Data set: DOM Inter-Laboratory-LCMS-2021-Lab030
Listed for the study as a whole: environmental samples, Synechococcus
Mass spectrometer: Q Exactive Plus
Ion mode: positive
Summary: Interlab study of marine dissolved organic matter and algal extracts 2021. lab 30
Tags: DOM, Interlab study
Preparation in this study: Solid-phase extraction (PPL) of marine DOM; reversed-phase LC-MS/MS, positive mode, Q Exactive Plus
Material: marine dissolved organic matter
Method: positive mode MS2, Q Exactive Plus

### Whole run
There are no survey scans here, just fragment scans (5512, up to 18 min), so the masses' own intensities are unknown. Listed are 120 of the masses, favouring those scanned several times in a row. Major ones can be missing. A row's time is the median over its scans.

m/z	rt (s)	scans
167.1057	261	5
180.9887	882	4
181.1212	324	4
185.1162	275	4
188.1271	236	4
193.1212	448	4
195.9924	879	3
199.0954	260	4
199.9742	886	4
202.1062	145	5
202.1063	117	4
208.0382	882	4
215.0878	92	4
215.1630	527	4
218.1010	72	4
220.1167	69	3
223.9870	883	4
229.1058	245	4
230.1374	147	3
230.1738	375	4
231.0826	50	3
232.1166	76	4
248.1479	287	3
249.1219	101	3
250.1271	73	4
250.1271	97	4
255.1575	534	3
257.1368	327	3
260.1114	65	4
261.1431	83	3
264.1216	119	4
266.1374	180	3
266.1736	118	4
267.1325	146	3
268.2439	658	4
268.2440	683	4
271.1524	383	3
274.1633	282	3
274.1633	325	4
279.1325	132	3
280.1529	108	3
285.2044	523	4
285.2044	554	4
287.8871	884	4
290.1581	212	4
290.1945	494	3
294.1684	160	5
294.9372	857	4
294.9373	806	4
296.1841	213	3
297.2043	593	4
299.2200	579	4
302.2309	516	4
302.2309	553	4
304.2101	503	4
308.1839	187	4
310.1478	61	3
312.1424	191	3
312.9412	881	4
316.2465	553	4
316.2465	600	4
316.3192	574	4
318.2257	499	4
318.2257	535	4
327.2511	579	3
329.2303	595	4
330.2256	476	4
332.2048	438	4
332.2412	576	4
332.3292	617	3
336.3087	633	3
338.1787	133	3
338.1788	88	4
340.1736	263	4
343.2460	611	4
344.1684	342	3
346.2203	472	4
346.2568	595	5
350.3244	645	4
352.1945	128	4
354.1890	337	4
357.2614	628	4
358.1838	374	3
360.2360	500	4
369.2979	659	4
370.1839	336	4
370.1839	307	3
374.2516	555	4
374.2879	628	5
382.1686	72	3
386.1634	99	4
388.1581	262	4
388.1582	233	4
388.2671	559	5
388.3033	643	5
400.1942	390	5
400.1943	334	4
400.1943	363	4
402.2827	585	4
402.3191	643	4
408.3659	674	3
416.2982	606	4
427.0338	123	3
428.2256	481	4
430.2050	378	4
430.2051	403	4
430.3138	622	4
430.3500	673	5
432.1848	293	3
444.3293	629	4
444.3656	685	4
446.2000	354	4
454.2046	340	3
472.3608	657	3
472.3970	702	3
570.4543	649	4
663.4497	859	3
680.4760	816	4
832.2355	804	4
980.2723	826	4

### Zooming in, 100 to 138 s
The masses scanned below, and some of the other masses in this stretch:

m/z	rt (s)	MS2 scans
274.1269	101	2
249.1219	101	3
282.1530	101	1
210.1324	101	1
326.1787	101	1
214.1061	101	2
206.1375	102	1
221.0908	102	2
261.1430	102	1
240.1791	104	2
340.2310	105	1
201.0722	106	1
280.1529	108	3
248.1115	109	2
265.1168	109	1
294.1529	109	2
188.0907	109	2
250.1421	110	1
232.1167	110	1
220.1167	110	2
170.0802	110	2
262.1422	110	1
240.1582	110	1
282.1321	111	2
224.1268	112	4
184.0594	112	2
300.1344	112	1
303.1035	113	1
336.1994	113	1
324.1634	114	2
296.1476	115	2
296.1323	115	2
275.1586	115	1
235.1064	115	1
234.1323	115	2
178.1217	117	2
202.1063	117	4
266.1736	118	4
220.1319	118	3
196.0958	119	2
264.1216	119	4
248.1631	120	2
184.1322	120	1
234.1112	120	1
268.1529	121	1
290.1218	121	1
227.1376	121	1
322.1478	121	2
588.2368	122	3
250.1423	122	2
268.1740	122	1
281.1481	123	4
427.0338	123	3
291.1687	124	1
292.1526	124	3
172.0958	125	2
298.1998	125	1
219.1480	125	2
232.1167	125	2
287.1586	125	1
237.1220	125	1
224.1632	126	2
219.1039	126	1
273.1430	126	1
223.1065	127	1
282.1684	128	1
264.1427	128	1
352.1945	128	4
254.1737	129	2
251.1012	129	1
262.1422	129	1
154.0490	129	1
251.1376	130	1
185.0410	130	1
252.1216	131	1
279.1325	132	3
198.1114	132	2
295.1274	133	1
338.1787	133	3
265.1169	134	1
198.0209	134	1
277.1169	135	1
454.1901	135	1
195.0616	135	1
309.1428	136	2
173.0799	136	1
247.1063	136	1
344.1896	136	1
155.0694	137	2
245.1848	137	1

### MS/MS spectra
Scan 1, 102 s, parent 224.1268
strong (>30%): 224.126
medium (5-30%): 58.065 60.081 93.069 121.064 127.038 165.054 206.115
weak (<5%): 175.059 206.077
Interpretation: The ion is C12H18NO3+.
Fragment ions: 58.065: C3H8N+ | 60.081: C3H10N+ | 93.069: C7H9+ | 121.064: C8H9O+ | 127.038: C6H7O3+ loss of C6H11N | 165.054: C9H9O3+ loss of C3H9N | 206.115: C12H16NO2+ loss of H2O | 224.126: C12H18NO3+ precursor

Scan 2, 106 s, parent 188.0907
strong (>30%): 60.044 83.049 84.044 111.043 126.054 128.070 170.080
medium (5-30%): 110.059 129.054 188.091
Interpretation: The ion is C8H14NO4+. May be an in-source fragment.
Fragment ions: 60.044: C2H6NO+ | 83.049: C5H7O+ | 84.044: C4H6NO+ | 110.059: C6H8NO+ loss of C2H6O3 | 111.043: C6H7O2+ loss of C2H7NO2 | 126.054: C6H8NO2+ loss of C2H6O2 | 128.070: C6H10NO2+ loss of C2H4O2 | 129.054: C6H9O3+ loss of C2H5NO | 170.080: C8H12NO3+ loss of H2O | 188.091: C8H14NO4+ precursor

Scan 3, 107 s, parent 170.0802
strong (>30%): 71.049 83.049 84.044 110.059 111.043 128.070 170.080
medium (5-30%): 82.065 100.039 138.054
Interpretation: The ion is C8H12NO3+. May be an in-source fragment.
Fragment ions: 71.049: C4H7O+ loss of C4H5NO2 | 82.065: C5H8N+ loss of C3H4O3 | 83.049: C5H7O+ loss of C3H5NO2 | 84.044: C4H6NO+ loss of C4H6O2 | 100.039: C4H6NO2+ loss of C4H6O | 110.059: C6H8NO+ loss of C2H4O2 | 111.043: C6H7O2+ loss of C2H5NO | 128.070: C6H10NO2+ loss of C2H2O | 138.054: C7H8NO2+ loss of CH4O | 170.080: C8H12NO3+ precursor

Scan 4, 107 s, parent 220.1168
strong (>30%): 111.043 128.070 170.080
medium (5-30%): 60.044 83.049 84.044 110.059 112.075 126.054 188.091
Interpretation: The ion is C9H18NO5+. Class: Organooxygen compounds.
Fragment ions: 60.044: C2H6NO+ | 83.049: C5H7O+ | 84.044: C4H6NO+ | 110.059: C6H8NO+ | 111.043: C6H7O2+ | 112.075: C6H10NO+ | 126.054: C6H8NO2+ | 128.070: C6H10NO2+ loss of C3H8O3 | 170.080: C8H12NO3+ | 188.091: C8H14NO4+ loss of CH4O

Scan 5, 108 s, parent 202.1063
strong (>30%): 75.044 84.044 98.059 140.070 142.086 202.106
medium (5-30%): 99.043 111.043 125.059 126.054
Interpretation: The ion is C9H16NO4+.
Fragment ions: 75.044: C3H7O2+ | 84.044: C4H6NO+ | 98.059: C5H8NO+ | 99.043: C5H7O2+ | 111.043: C6H7O2+ loss of C3H9NO2 | 125.059: C7H9O2+ loss of C2H7NO2 | 126.054: C6H8NO2+ loss of C3H8O2 | 140.070: C7H10NO2+ loss of C2H6O2 | 142.086: C7H12NO2+ loss of C2H4O2 | 202.106: C9H16NO4+ precursor

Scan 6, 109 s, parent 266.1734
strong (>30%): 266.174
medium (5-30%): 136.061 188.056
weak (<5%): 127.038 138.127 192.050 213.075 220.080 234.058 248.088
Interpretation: Ion formula probably C15H24NO3+. This scan alone may not settle the call.

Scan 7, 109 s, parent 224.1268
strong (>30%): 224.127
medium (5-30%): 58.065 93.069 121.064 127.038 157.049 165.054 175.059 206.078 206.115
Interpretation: The ion is C12H18NO3+.
Fragment ions: 58.065: C3H8N+ | 93.069: C7H9+ | 121.064: C8H9O+ | 127.038: C6H7O3+ loss of C6H11N | 165.054: C9H9O3+ loss of C3H9N | 206.115: C12H16NO2+ loss of H2O | 224.127: C12H18NO3+ precursor

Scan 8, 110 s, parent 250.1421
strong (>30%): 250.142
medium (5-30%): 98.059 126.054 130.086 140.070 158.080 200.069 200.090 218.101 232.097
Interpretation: The ion is C14H20NO3+.
Fragment ions: 98.059: C5H8NO+ | 126.054: C6H8NO2+ | 130.086: C6H12NO2+ | 140.070: C7H10NO2+ | 158.080: C7H12NO3+ loss of C7H8 | 250.142: C14H20NO3+ precursor

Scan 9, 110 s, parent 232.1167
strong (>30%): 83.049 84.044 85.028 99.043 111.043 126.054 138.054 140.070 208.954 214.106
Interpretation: The ion is C10H18NO5+.
Fragment ions: 83.049: C5H7O+ | 84.044: C4H6NO+ | 85.028: C4H5O2+ | 99.043: C5H7O2+ | 111.043: C6H7O2+ | 126.054: C6H8NO2+ | 138.054: C7H8NO2+ | 140.070: C7H10NO2+ loss of C3H8O3 | 214.106: C10H16NO4+ loss of H2O

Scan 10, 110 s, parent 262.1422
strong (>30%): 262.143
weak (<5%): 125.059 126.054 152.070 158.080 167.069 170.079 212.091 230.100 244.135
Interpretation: Ion C15H20NO3+, likely [M+H]+ of C15H19NO3; structure open.
Fragment ions: 125.059: C7H9O2+ | 126.054: C6H8NO2+ | 152.070: C8H10NO2+ | 158.080: C7H12NO3+ | 167.069: C9H11O3+ loss of C6H9N | 170.079: C8H12NO3+ loss of C7H8 | 262.143: C15H20NO3+ precursor

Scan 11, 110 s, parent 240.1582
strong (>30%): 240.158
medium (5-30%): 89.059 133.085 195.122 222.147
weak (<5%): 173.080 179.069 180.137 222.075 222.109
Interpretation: Ion formula probably C13H22NO3+. This scan alone may not settle the call.

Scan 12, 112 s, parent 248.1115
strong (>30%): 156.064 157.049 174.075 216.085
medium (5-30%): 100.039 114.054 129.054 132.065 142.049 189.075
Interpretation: Ion formula probably C10H18NO6+.
Fragment ions: 100.039: C4H6NO2+ | 114.054: C5H8NO2+ | 129.054: C6H9O3+ | 132.065: C5H10NO3+ | 142.049: C6H8NO3+ | 156.064: C7H10NO3+ loss of C3H8O3 | 157.049: C7H9O4+ loss of C3H9NO2 | 174.075: C7H12NO4+ loss of C3H6O2 | 189.075: C8H13O5+ loss of C2H5NO | 216.085: C9H14NO5+ loss of CH4O

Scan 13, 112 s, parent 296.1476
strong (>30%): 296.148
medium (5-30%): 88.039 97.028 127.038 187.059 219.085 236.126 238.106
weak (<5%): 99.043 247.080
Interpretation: The ion is C15H22NO5+.
Fragment ions: 88.039: C3H6NO2+ | 97.028: C5H5O2+ | 99.043: C5H7O2+ | 127.038: C6H7O3+ | 187.059: C8H11O5+ | 236.126: C13H18NO3+ loss of C2H4O2 | 238.106: C12H16NO4+ loss of C3H6O | 296.148: C15H22NO5+ precursor

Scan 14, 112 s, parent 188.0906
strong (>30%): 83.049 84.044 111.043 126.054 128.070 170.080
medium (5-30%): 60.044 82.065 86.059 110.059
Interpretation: The ion is C8H14NO4+. Class: Organooxygen compounds. May be an in-source fragment.
Fragment ions: 60.044: C2H6NO+ | 82.065: C5H8N+ | 83.049: C5H7O+ | 84.044: C4H6NO+ | 86.059: C4H8NO+ | 110.059: C6H8NO+ loss of C2H6O3 | 111.043: C6H7O2+ loss of C2H7NO2 | 126.054: C6H8NO2+ loss of C2H6O2 | 128.070: C6H10NO2+ loss of C2H4O2 | 170.080: C8H12NO3+ loss of H2O

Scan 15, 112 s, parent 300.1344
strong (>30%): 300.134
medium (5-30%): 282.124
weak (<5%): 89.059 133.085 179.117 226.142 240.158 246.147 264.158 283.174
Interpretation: Ion formula probably C15H23ClNO3+. This scan alone may not settle the call.
Fragment ions: 226.142: C12H20NO3+ loss of C3H3Cl | 240.158: C13H22NO3+ loss of C2HCl | 246.147: C15H20NO2+ | 264.158: C15H22NO3+ loss of HCl | 282.124: C15H21ClNO2+ loss of H2O | 300.134: C15H23ClNO3+ precursor

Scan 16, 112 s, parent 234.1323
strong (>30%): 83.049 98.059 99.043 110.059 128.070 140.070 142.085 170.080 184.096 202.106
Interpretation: The ion is C10H20NO5+.
Fragment ions: 83.049: C5H7O+ | 98.059: C5H8NO+ | 99.043: C5H7O2+ | 110.059: C6H8NO+ | 128.070: C6H10NO2+ | 140.070: C7H10NO2+ | 142.085: C7H12NO2+ loss of C3H8O3 | 170.080: C8H12NO3+ | 184.096: C9H14NO3+ | 202.106: C9H16NO4+ loss of CH4O

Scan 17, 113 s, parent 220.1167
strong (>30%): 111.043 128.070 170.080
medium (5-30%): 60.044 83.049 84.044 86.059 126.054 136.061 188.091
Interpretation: The ion is C9H18NO5+.
Fragment ions: 60.044: C2H6NO+ | 83.049: C5H7O+ | 84.044: C4H6NO+ | 86.059: C4H8NO+ | 111.043: C6H7O2+ | 126.054: C6H8NO2+ | 128.070: C6H10NO2+ loss of C3H8O3 | 170.080: C8H12NO3+ | 188.091: C8H14NO4+ loss of CH4O

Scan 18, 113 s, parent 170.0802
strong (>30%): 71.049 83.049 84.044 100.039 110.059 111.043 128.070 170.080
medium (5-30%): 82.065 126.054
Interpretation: The ion is C8H12NO3+. May be an in-source fragment.
Fragment ions: 71.049: C4H7O+ loss of C4H5NO2 | 82.065: C5H8N+ loss of C3H4O3 | 83.049: C5H7O+ loss of C3H5NO2 | 84.044: C4H6NO+ loss of C4H6O2 | 100.039: C4H6NO2+ loss of C4H6O | 110.059: C6H8NO+ loss of C2H4O2 | 111.043: C6H7O2+ loss of C2H5NO | 126.054: C6H8NO2+ loss of C2H4O | 128.070: C6H10NO2+ loss of C2H2O | 170.080: C8H12NO3+ precursor

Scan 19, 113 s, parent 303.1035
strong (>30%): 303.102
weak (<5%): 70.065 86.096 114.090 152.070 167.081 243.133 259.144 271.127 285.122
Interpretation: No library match. Formula: undetermined. By mass alone: 152.070 C8H10NO2+, 114.090 C6H12NO+, 86.096 C5H12N+, 70.065 C4H8N+. Possible markers: 86.096 (leucine or isoleucine immonium), 70.065 (proline immonium).

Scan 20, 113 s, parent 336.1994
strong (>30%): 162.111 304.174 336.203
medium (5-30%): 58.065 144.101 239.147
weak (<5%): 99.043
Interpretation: Ion C15H30NO7+, likely [M+H]+ of C15H29NO7; structure open.
Fragment ions: 58.065: C3H8N+ | 99.043: C5H7O2+ | 144.101: C7H14NO2+ | 162.111: C7H16NO3+ | 239.147: C10H23O6+ loss of C5H7NO | 304.174: C14H26NO6+ loss of CH4O | 336.203: C15H30NO7+ precursor

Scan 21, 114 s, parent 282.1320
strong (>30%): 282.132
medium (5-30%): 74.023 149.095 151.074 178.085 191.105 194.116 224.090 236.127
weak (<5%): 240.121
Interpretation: Ion C14H20NO5+, likely [M+H]+ of C14H19NO5; structure open.
Fragment ions: 74.023: C2H4NO2+ | 149.095: C10H13O+ | 151.074: C9H11O2+ | 178.085: C10H12NO2+ | 191.105: C12H15O2+ loss of C2H5NO3 | 194.116: C11H16NO2+ loss of C3H4O3 | 224.090: C11H14NO4+ loss of C3H6O | 236.127: C13H18NO3+ loss of CH2O2 | 240.121: C12H18NO4+ loss of C2H2O | 282.132: C14H20NO5+ precursor
Candidates for C14H19NO5 [M+H]+, with the chance of each: CC(=O)C=CC=C(C)C1CNC(C(=O)O)C1CC(=O)O (in silico): 22% | not listed: 78%

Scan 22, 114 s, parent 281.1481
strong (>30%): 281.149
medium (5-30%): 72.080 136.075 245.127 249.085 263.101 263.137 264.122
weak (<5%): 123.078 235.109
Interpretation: The ion is C14H21N2O4+.
Fragment ions: 72.080: C4H10N+ | 136.075: C8H10NO+ | 245.127: C14H17N2O2+ loss of 2 H2O | 263.137: C14H19N2O3+ loss of H2O | 264.122: C14H18NO4+ loss of NH3 | 281.149: C14H21N2O4+ precursor

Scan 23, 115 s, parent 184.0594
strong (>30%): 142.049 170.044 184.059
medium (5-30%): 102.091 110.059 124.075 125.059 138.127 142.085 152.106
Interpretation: Ion C8H10NO4+, likely [M+H]+ of C8H9NO4; structure open.
Fragment ions: 110.059: C6H8NO+ loss of C2H2O3 | 125.059: C7H9O2+ loss of CHNO2 | 142.049: C6H8NO3+ loss of C2H2O | 170.044: C7H8NO4+ loss of CH2 | 184.059: C8H10NO4+ precursor
Candidates for C8H9NO4 [M+H]+, with the chance of each: methyl 5-(dihydroxymethyl)pyridine-2-carboxylate, COC(=O)c1ccc(C(O)O)cn1: 16% | not listed: 84%

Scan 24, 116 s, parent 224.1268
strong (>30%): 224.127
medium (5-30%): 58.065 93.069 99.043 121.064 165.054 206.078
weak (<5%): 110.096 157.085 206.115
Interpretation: The ion is C12H18NO3+.
Fragment ions: 58.065: C3H8N+ | 93.069: C7H9+ | 99.043: C5H7O2+ | 110.096: C7H12N+ | 121.064: C8H9O+ | 157.085: C8H13O3+ loss of C4H5N | 165.054: C9H9O3+ loss of C3H9N | 224.127: C12H18NO3+ precursor

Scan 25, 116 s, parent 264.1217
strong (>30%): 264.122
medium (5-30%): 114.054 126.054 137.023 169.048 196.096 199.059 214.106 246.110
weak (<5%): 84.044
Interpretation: The ion is C14H18NO4+.
Fragment ions: 84.044: C4H6NO+ | 114.054: C5H8NO2+ | 126.054: C6H8NO2+ | 137.023: C7H5O3+ | 169.048: C8H9O4+ loss of C6H9N | 196.096: C10H14NO3+ loss of C4H4O | 214.106: C10H16NO4+ loss of C4H2 | 246.110: C14H16NO3+ loss of H2O | 264.122: C14H18NO4+ precursor

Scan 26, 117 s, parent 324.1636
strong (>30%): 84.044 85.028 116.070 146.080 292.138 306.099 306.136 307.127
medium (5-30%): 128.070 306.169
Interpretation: Ion formula probably C13H26NO8+. This spectrum alone may not be enough to confirm it.
Fragment ions: 84.044: C4H6NO+ | 85.028: C4H5O2+ | 116.070: C5H10NO2+ | 128.070: C6H10NO2+ | 146.080: C6H12NO3+ | 292.138: C12H22NO7+ loss of CH4O

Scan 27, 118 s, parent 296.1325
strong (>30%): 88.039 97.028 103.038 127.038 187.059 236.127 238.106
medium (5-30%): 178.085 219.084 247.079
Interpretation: The ion is C11H22NO8+.
Fragment ions: 97.028: C5H5O2+ | 103.038: C4H7O3+ | 127.038: C6H7O3+ | 178.085: C10H12NO2+ | 187.059: C8H11O5+ | 219.084: C9H15O6+ loss of C2H7NO2 | 247.079: C10H15O7+

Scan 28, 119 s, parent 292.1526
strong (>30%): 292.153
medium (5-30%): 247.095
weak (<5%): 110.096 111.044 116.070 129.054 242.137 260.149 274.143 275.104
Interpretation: Ion formula probably C16H22NO4+.
Fragment ions: 110.096: C7H12N+ | 111.044: C6H7O2+ | 116.070: C5H10NO2+ | 129.054: C6H9O3+ | 242.137: C12H20NO4+ loss of C4H2 | 247.095: C14H15O4+ loss of C2H7N | 274.143: C16H20NO3+ loss of H2O | 292.153: C16H22NO4+ precursor

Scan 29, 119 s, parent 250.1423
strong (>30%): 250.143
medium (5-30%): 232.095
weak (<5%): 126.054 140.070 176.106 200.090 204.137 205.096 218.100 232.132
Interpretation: The ion is C14H20NO3+.
Fragment ions: 126.054: C6H8NO2+ | 140.070: C7H10NO2+ | 176.106: C11H14NO+ loss of C3H6O2 | 204.137: C13H18NO+ loss of CH2O2 | 232.132: C14H18NO2+ loss of H2O | 250.143: C14H20NO3+ precursor

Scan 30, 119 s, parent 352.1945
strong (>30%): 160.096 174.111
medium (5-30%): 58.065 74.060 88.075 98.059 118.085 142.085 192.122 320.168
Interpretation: Ion C15H30NO8+, likely [M+H]+ of C15H29NO8; structure open.
Fragment ions: 58.065: C3H8N+ | 74.060: C3H8NO+ | 88.075: C4H10NO+ | 98.059: C5H8NO+ | 118.085: C5H12NO2+ | 142.085: C7H12NO2+ | 160.096: C7H14NO3+ | 174.111: C8H16NO3+ | 192.122: C8H18NO4+ | 320.168: C14H26NO7+ loss of CH4O

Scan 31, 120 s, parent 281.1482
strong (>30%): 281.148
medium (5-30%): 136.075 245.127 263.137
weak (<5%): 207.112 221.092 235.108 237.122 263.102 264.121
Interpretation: The ion is C14H21N2O4+.
Fragment ions: 136.075: C8H10NO+ | 207.112: C11H15N2O2+ loss of C3H6O2 | 221.092: C11H13N2O3+ loss of C3H8O | 237.122: C12H17N2O3+ loss of C2H4O | 245.127: C14H17N2O2+ loss of 2 H2O | 263.137: C14H19N2O3+ loss of H2O | 264.121: C14H18NO4+ loss of NH3 | 281.148: C14H21N2O4+ precursor

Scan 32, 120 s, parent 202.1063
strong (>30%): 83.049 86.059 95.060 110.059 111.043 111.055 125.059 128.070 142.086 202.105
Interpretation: The ion is C9H16NO4+.
Fragment ions: 83.049: C5H7O+ | 86.059: C4H8NO+ | 110.059: C6H8NO+ loss of C3H8O3 | 111.043: C6H7O2+ loss of C3H9NO2 | 125.059: C7H9O2+ loss of C2H7NO2 | 128.070: C6H10NO2+ loss of C3H6O2 | 142.086: C7H12NO2+ loss of C2H4O2 | 202.105: C9H16NO4+ precursor

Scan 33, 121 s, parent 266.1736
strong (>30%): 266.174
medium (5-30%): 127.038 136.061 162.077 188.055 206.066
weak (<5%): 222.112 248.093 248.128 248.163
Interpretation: Ion formula probably C15H24NO3+. This scan alone may not settle the call.

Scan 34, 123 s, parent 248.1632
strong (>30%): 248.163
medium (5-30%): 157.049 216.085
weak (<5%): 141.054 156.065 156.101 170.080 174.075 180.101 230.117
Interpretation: Ion formula probably C15H22NO2+. Another ion of the same compound would help confirm this.

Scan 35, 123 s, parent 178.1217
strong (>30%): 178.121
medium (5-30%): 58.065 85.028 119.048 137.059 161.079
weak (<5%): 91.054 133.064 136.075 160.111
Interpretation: Ion C11H16NO+, likely [M+H]+ of C11H15NO; structure open.
Fragment ions: 58.065: C3H8N+ | 91.054: C7H7+ loss of C4H9NO | 119.048: C8H7O+ loss of C3H9N | 133.064: C9H9O+ loss of C2H7N | 136.075: C8H10NO+ loss of C3H6 | 160.111: C11H14N+ loss of H2O | 178.121: C11H16NO+ precursor

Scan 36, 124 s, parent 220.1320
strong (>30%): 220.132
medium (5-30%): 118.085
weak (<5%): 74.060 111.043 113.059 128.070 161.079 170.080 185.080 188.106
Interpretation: Ion formula probably C13H18NO2+.
Fragment ions: 74.060: C3H8NO+ | 111.043: C6H7O2+ | 113.059: C6H9O2+ | 118.085: C5H12NO2+ | 128.070: C6H10NO2+ loss of C7H8 | 188.106: C12H14NO+ loss of CH4O | 220.132: C13H18NO2+ precursor

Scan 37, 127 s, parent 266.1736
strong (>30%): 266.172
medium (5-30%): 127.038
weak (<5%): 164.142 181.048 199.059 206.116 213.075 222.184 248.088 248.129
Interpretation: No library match. Formula: undetermined. Mass differences fit CO2 to 222.184. By mass alone: 164.142 C11H18N+, 127.038 C6H7O3+.

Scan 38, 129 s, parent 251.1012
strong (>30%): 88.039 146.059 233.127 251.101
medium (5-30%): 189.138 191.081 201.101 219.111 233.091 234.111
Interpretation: Ion C12H15N2O4+, likely [M+H]+ of C12H14N2O4; structure open.
Fragment ions: 88.039: C3H6NO2+ | 146.059: C9H8NO+ | 191.081: C10H11N2O2+ loss of C2H4O2 | 233.091: C12H13N2O3+ loss of H2O | 251.101: C12H15N2O4+ precursor
Candidates for C12H14N2O4 [M+H]+, with the chance of each: COC(=O)C(N)CC1(O)C(=O)Nc2ccccc21 (in silico): 10% | not listed: 90%

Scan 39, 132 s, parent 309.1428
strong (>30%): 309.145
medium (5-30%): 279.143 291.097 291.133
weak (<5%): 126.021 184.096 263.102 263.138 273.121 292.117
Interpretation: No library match. Formula: undetermined. Mass differences fit NH3 to 292.117, H2O to 291.133, CH2O2 to 263.138, C2H6O to 263.102.

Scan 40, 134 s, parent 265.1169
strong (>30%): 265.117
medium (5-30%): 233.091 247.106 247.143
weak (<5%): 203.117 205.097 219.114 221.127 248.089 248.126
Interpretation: Ion formula probably C13H17N2O4+.
Fragment ions: 203.117: C12H15N2O+ loss of CH2O3 | 221.127: C12H17N2O2+ loss of CO2 | 233.091: C12H13N2O3+ loss of CH4O | 247.106: C13H15N2O3+ loss of H2O | 265.117: C13H17N2O4+ precursor

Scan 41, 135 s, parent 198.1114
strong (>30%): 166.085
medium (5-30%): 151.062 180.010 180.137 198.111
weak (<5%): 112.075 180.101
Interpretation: Ion C10H16NO3+, likely [M+H]+ of C10H15NO3; structure open.
Fragment ions: 112.075: C6H10NO+ loss of C4H6O2 | 151.062: C8H9NO2+• | 166.085: C9H12NO2+ loss of CH4O | 180.101: C10H14NO2+ loss of H2O | 198.111: C10H16NO3+ precursor

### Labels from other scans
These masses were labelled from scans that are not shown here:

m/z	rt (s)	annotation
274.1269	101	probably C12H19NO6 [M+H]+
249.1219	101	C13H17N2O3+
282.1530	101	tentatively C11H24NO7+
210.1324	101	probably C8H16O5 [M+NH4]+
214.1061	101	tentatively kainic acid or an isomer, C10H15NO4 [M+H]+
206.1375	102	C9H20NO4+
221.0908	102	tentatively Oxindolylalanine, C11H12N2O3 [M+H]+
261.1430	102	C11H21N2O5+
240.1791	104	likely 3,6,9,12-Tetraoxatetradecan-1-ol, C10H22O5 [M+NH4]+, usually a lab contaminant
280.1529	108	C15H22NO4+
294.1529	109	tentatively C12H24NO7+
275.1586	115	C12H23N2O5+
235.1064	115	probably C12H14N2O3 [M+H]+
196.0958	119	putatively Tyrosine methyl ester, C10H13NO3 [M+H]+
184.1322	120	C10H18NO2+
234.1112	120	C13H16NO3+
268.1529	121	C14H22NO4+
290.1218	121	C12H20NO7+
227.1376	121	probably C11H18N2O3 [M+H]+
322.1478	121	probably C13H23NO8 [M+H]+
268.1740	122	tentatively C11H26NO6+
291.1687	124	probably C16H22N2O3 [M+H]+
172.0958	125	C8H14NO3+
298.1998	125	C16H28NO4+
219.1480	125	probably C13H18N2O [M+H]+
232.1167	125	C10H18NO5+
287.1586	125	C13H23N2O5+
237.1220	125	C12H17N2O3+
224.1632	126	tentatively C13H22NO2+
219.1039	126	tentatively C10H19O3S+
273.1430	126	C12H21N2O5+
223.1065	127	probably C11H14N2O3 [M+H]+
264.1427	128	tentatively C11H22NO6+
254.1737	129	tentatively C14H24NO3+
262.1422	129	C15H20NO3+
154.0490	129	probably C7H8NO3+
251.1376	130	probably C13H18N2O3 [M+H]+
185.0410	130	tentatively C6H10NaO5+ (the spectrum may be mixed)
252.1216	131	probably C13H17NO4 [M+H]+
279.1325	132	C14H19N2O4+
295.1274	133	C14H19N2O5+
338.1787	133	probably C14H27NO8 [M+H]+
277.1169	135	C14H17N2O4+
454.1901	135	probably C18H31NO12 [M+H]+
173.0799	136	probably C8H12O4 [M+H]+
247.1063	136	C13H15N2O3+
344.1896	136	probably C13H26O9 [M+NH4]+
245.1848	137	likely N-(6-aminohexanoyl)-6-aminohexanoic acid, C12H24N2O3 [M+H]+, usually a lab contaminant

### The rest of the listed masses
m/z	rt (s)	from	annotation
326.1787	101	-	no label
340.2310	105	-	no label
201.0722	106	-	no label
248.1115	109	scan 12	tentatively C10H18NO6+
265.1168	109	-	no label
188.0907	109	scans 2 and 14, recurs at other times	C8H14NO4+ (perhaps background, or a peak's tail)
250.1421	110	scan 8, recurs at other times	C14H20NO3+ (perhaps background, or a peak's tail)
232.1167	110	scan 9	C10H18NO5+
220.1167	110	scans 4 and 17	C9H18NO5+
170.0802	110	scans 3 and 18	C8H12NO3+
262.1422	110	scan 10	probably C15H19NO3 [M+H]+
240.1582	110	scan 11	tentatively C13H22NO3+
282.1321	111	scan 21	probably C14H19NO5 [M+H]+
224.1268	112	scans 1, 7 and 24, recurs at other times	C12H18NO3+ (perhaps background, or a peak's tail)
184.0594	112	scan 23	probably C8H9NO4 [M+H]+
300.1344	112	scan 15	tentatively C15H23ClNO3+
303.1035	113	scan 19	no label
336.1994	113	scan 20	probably C15H29NO7 [M+H]+
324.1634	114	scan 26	tentatively C13H26NO8+
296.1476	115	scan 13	C15H22NO5+
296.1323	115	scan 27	C11H22NO8+
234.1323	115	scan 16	C10H20NO5+
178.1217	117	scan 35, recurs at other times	probably C11H15NO [M+H]+ (perhaps background, or a peak's tail)
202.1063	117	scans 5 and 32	C9H16NO4+
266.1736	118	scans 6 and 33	tentatively C15H24NO3+
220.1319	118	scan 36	tentatively C13H18NO2+
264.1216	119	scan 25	C14H18NO4+
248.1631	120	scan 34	tentatively C15H22NO2+
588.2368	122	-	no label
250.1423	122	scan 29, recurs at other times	C14H20NO3+ (perhaps background, or a peak's tail)
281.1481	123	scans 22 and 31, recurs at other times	C14H21N2O4+ (perhaps background, or a peak's tail)
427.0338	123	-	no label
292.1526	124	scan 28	tentatively C16H22NO4+
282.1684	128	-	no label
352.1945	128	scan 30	probably C15H29NO8 [M+H]+
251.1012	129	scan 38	probably C12H14N2O4 [M+H]+
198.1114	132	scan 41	probably C10H15NO3 [M+H]+
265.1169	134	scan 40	tentatively C13H17N2O4+
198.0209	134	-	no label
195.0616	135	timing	probably [M+Na]+ of the molecule that gives 173.0799 (C8H12O4)
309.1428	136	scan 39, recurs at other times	no label (perhaps background, or a peak's tail)
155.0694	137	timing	probably [M+H-H2O]+ of the molecule that gives 173.0799 (C8H12O4)

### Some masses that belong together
- At 136 s, 3 masses probably come from one molecule, C8H12O4: 173.0799 [M+H]+, 195.0616 [M+Na]+ and 155.0694 [M+H-H2O]+.